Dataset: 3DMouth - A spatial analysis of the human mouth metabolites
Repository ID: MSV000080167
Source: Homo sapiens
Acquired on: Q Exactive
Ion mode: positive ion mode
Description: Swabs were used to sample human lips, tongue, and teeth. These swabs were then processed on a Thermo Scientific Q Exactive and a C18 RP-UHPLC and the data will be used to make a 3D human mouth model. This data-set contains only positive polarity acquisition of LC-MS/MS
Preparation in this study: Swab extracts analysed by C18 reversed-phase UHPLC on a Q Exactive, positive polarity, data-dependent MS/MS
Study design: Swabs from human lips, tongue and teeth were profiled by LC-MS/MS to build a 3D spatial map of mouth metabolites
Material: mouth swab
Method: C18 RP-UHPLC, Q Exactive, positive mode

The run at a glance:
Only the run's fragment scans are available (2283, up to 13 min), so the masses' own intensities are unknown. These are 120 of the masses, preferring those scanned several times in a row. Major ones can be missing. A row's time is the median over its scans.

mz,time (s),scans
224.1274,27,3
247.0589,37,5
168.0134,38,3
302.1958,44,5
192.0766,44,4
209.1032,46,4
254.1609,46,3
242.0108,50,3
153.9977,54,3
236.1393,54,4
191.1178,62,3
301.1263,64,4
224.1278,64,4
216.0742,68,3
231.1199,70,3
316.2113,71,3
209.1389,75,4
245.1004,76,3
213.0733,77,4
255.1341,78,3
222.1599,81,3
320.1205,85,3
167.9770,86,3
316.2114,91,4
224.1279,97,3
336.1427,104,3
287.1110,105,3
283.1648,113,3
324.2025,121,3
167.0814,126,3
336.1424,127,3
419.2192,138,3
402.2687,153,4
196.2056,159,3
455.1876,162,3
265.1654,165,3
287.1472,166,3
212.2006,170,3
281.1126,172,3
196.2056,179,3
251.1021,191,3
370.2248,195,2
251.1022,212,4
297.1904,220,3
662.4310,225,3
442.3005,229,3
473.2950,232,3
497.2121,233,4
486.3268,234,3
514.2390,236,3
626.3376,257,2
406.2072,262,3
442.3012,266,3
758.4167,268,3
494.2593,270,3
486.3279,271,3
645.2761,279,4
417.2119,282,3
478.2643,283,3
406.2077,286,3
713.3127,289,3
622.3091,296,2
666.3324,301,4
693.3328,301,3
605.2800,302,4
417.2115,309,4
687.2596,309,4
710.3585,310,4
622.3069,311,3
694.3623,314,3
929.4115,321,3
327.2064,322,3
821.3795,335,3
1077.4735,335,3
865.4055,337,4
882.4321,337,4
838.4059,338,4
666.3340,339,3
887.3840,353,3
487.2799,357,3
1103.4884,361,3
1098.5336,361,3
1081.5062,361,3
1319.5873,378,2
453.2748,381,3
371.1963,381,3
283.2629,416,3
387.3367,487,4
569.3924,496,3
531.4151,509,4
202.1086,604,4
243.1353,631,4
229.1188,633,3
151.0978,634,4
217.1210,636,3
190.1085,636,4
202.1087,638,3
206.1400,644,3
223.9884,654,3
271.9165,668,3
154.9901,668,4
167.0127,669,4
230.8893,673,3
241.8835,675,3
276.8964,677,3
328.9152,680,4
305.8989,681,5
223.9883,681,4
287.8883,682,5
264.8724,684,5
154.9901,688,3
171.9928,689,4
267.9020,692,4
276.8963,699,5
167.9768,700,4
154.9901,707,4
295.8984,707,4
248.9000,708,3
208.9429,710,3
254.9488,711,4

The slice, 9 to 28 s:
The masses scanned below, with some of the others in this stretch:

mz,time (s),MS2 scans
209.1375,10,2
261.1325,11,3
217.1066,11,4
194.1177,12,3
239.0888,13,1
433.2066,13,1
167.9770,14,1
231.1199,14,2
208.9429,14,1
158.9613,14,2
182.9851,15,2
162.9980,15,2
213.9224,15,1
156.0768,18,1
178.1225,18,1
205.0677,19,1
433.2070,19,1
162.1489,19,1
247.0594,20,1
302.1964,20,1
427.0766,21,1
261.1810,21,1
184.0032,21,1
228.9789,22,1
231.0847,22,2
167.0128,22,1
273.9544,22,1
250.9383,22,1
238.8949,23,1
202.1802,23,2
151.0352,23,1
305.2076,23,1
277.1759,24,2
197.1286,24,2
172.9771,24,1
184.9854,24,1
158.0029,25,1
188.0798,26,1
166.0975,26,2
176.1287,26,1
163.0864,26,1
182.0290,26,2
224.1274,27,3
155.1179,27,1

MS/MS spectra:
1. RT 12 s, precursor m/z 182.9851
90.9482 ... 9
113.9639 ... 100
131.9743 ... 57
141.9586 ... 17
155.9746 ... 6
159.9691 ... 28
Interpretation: Likely inorganic or metal-containing ion.

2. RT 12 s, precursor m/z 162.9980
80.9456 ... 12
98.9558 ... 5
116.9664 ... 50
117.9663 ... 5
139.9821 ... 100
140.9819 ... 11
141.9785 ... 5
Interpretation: Likely inorganic or metal-containing ion.

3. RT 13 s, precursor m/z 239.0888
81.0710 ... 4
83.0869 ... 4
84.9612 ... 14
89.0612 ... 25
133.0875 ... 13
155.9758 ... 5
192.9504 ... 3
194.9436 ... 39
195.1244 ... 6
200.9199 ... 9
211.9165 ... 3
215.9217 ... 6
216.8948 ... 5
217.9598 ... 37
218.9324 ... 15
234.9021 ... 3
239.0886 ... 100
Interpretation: Best ion formula, uncertain: C10H16NaO5+. This ion alone may not settle the call.

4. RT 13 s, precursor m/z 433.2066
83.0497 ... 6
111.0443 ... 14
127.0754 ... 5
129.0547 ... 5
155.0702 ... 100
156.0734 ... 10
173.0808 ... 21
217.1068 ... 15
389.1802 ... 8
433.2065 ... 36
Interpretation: [M+H]+ of C20H32O10; best candidate, uncertain: 1,4,7,14,17,20-hexaoxacyclohexacosane-8,13,21,26-tetrone, O=C1CCCCC(=O)OCCOCCOC(=O)CCCCC(=O)OCCOCCO1. Likely class: Carboxylic acids and derivatives.
Peak assignments: m/z 83.0497 C5H7O+; m/z 111.0443 C6H7O2+; m/z 127.0754 C7H11O2+; m/z 129.0547 C6H9O3+; m/z 173.0808 C8H13O4+; m/z 217.1068 C10H17O5+; m/z 389.1802 C18H29O9+ (loss of C2H4O); m/z 433.2065 C20H33O10+ precursor
Possible structures for C20H32O10 [M+H]+ (probability): 1,4,7,14,17,20-hexaoxacyclohexacosane-8,13,21,26-tetrone, O=C1CCCCC(=O)OCCOCCOC(=O)CCCCC(=O)OCCOCCO1 (0.67); something else (0.33)

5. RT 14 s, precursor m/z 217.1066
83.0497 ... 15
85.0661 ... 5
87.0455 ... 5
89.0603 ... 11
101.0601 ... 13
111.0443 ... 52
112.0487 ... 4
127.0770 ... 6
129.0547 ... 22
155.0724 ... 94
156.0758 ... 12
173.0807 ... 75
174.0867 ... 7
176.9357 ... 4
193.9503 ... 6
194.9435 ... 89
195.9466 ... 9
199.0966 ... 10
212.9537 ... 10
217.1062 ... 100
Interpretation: The ion is C10H17O5+. A better scan would help confirm this.

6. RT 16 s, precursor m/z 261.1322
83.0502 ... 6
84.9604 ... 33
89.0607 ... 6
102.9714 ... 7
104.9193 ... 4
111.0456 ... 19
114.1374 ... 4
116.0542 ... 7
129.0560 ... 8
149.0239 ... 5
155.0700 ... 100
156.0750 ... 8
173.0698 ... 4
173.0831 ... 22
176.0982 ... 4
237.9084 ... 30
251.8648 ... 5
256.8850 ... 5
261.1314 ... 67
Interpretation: Likely magnesium adduct ion: MgC12H19N3O2+.

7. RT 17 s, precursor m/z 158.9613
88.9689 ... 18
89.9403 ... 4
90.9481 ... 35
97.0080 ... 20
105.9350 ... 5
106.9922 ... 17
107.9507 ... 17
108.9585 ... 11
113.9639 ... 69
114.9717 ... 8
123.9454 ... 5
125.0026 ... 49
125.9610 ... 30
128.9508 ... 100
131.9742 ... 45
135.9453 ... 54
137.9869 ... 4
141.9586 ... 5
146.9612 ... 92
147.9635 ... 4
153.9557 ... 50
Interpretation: Likely salt cluster ion.

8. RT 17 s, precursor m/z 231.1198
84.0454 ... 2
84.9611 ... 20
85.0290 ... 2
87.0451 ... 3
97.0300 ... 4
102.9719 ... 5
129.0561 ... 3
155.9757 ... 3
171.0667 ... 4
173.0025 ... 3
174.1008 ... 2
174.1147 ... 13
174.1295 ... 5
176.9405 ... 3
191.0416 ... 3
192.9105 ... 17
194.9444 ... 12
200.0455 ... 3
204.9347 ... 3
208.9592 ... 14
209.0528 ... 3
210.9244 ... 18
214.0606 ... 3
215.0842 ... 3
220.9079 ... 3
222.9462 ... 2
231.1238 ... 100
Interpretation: Not annotated.

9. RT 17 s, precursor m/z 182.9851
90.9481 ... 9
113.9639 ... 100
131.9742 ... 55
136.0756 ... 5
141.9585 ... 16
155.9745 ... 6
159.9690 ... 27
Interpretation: Likely inorganic or metal-containing ion.

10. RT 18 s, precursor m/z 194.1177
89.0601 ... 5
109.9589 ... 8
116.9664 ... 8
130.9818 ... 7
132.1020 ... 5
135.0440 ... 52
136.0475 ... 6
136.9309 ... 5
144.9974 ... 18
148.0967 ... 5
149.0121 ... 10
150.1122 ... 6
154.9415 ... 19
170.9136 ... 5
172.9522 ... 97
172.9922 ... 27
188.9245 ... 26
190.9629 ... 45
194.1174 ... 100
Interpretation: The ion is C11H16NO2+. A better scan would help confirm this. Much of the strong signal is not assigned to this ion.

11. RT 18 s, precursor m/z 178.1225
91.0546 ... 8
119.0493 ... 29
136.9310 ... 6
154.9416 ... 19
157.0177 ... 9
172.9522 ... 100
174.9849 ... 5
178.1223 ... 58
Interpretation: Best ion formula, uncertain: C11H16NO+. Much of the strong signal is not assigned to this ion.

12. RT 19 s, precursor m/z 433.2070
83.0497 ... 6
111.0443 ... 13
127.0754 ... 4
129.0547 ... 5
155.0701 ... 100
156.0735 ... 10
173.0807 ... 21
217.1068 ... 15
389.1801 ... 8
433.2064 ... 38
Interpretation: [M+H]+ of C20H32O10; best candidate, uncertain: 1,4,7,14,17,20-hexaoxacyclohexacosane-8,13,21,26-tetrone, O=C1CCCCC(=O)OCCOCCOC(=O)CCCCC(=O)OCCOCCO1. Likely class: Carboxylic acids and derivatives.
Peak assignments: m/z 83.0497 C5H7O+; m/z 111.0443 C6H7O2+; m/z 127.0754 C7H11O2+; m/z 129.0547 C6H9O3+; m/z 173.0807 C8H13O4+; m/z 217.1068 C10H17O5+; m/z 389.1801 C18H29O9+ (loss of C2H4O); m/z 433.2064 C20H33O10+ precursor
Possible structures for C20H32O10 [M+H]+ (probability): 1,4,7,14,17,20-hexaoxacyclohexacosane-8,13,21,26-tetrone, O=C1CCCCC(=O)OCCOCCOC(=O)CCCCC(=O)OCCOCCO1 (0.67); something else (0.33)

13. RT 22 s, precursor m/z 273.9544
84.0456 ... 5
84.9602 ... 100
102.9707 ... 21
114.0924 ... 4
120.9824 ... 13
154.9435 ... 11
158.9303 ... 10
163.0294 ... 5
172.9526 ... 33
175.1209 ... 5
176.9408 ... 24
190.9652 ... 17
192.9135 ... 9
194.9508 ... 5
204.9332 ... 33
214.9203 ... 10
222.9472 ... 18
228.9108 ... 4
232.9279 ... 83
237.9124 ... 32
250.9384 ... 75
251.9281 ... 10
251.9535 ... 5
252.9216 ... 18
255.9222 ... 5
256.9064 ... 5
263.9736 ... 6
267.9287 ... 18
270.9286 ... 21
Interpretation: Likely inorganic or metal-containing ion.

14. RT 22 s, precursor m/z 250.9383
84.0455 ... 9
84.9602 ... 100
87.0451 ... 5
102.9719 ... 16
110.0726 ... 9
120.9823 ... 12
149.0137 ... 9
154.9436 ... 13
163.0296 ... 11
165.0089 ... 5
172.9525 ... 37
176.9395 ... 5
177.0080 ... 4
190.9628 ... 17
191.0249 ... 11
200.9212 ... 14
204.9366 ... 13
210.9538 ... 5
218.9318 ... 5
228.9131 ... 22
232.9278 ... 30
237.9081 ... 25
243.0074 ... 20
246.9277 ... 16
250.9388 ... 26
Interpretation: Likely inorganic or metal-containing ion.

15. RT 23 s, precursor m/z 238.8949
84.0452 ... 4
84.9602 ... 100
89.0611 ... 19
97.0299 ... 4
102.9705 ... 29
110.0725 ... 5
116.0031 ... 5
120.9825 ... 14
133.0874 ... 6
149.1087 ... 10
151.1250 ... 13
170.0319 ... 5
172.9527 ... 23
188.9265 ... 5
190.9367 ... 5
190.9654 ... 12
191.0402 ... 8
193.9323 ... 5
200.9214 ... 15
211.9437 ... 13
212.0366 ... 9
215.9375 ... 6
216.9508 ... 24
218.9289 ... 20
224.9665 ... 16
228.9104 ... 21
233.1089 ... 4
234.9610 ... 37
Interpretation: Likely inorganic or metal-containing ion.

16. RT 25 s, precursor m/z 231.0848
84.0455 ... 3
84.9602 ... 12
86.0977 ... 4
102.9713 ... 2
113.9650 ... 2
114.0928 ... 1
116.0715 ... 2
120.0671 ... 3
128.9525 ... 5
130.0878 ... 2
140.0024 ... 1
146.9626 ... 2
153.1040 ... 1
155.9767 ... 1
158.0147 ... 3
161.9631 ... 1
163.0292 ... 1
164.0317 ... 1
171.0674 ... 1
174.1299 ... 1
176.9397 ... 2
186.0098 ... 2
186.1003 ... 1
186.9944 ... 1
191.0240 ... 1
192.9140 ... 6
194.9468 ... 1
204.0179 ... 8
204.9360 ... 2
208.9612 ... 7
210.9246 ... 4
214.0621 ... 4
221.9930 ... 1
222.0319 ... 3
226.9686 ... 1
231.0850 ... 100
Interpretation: The ion is C9H12N4NaO2+. This ion alone may not settle the call.

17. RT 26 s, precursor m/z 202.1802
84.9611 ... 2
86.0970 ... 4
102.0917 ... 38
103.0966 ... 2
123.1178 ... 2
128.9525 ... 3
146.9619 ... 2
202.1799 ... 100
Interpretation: [M+H]+ of C11H23NO2; best candidate, uncertain: 4-Hydroxy-1-(2-hydroxyethyl)-2,2,6,6-tetramethylpiperidine, CC1(C)CC(O)CC(C)(C)N1CCO.
Peak assignments: m/z 86.0970 C5H12N+; m/z 102.0917 C5H12NO+; m/z 123.1178 C9H15+; m/z 202.1799 C11H24NO2+ precursor
Possible structures for C11H23NO2 [M+H]+ (probability): 4-Hydroxy-1-(2-hydroxyethyl)-2,2,6,6-tetramethylpiperidine, CC1(C)CC(O)CC(C)(C)N1CCO (0.65); 1-(2-hydroxyethyl)-2,2,5,6-tetramethylpiperidin-4-ol, CC1C(O)CC(C)(C)N(CCO)C1C (0.03); something else (0.32)

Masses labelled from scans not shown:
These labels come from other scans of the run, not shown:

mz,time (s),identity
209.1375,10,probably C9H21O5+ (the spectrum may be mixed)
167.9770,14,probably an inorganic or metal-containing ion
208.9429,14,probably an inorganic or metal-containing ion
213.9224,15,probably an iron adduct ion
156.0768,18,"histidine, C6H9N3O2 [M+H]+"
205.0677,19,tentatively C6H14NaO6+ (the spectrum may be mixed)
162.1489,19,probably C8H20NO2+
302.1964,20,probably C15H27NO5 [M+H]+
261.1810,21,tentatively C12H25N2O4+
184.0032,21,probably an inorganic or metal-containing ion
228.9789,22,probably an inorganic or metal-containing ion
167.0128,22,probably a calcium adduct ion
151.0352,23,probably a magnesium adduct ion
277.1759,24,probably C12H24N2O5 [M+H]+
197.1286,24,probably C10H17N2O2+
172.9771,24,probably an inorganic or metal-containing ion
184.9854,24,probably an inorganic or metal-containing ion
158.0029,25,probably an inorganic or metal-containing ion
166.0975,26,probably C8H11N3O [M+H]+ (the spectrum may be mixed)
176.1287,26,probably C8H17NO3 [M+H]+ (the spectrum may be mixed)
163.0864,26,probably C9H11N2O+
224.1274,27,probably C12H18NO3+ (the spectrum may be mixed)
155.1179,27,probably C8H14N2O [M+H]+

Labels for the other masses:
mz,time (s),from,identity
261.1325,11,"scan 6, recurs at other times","probably a magnesium adduct ion (perhaps background, or a peak's tail)"
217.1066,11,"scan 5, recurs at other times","probably C10H17O5+ (perhaps background, or a peak's tail)"
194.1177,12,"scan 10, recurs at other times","probably C11H16NO2+ (the spectrum may be mixed) (perhaps background, or a peak's tail)"
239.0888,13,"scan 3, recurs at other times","tentatively C10H16NaO5+ (perhaps background, or a peak's tail)"
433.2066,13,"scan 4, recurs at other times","tentatively 1,4,7,14,17,20-hexaoxacyclohexacosane-8,13,21,26-tetrone, C20H32O10 [M+H]+, usually a lab contaminant (perhaps background, or a peak's tail)"
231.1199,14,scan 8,no label
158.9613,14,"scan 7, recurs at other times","probably a salt cluster ion (perhaps background, or a peak's tail)"
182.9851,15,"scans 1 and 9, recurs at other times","probably an inorganic or metal-containing ion (perhaps background, or a peak's tail)"
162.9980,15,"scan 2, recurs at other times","probably an inorganic or metal-containing ion (perhaps background, or a peak's tail)"
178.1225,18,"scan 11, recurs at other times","tentatively C11H16NO+ (the spectrum may be mixed) (perhaps background, or a peak's tail)"
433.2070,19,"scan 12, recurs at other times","tentatively 1,4,7,14,17,20-hexaoxacyclohexacosane-8,13,21,26-tetrone, C20H32O10 [M+H]+, usually a lab contaminant (perhaps background, or a peak's tail)"
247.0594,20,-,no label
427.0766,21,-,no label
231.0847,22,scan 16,probably C9H12N4NaO2+
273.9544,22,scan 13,probably an inorganic or metal-containing ion
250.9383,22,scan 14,probably an inorganic or metal-containing ion
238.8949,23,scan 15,probably an inorganic or metal-containing ion
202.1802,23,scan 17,"tentatively 4-Hydroxy-1-(2-hydroxyethyl)-2,2,6,6-tetramethylpiperidine, C11H23NO2 [M+H]+, usually a lab contaminant"
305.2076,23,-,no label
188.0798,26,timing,probably [M+Na]+ of the molecule that gives 166.0975 (C8H11N3O)
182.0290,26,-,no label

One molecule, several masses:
- At 26 s, 2 masses probably come from one molecule, C8H11N3O: 166.0975 [M+H]+ and 188.0798 [M+Na]+.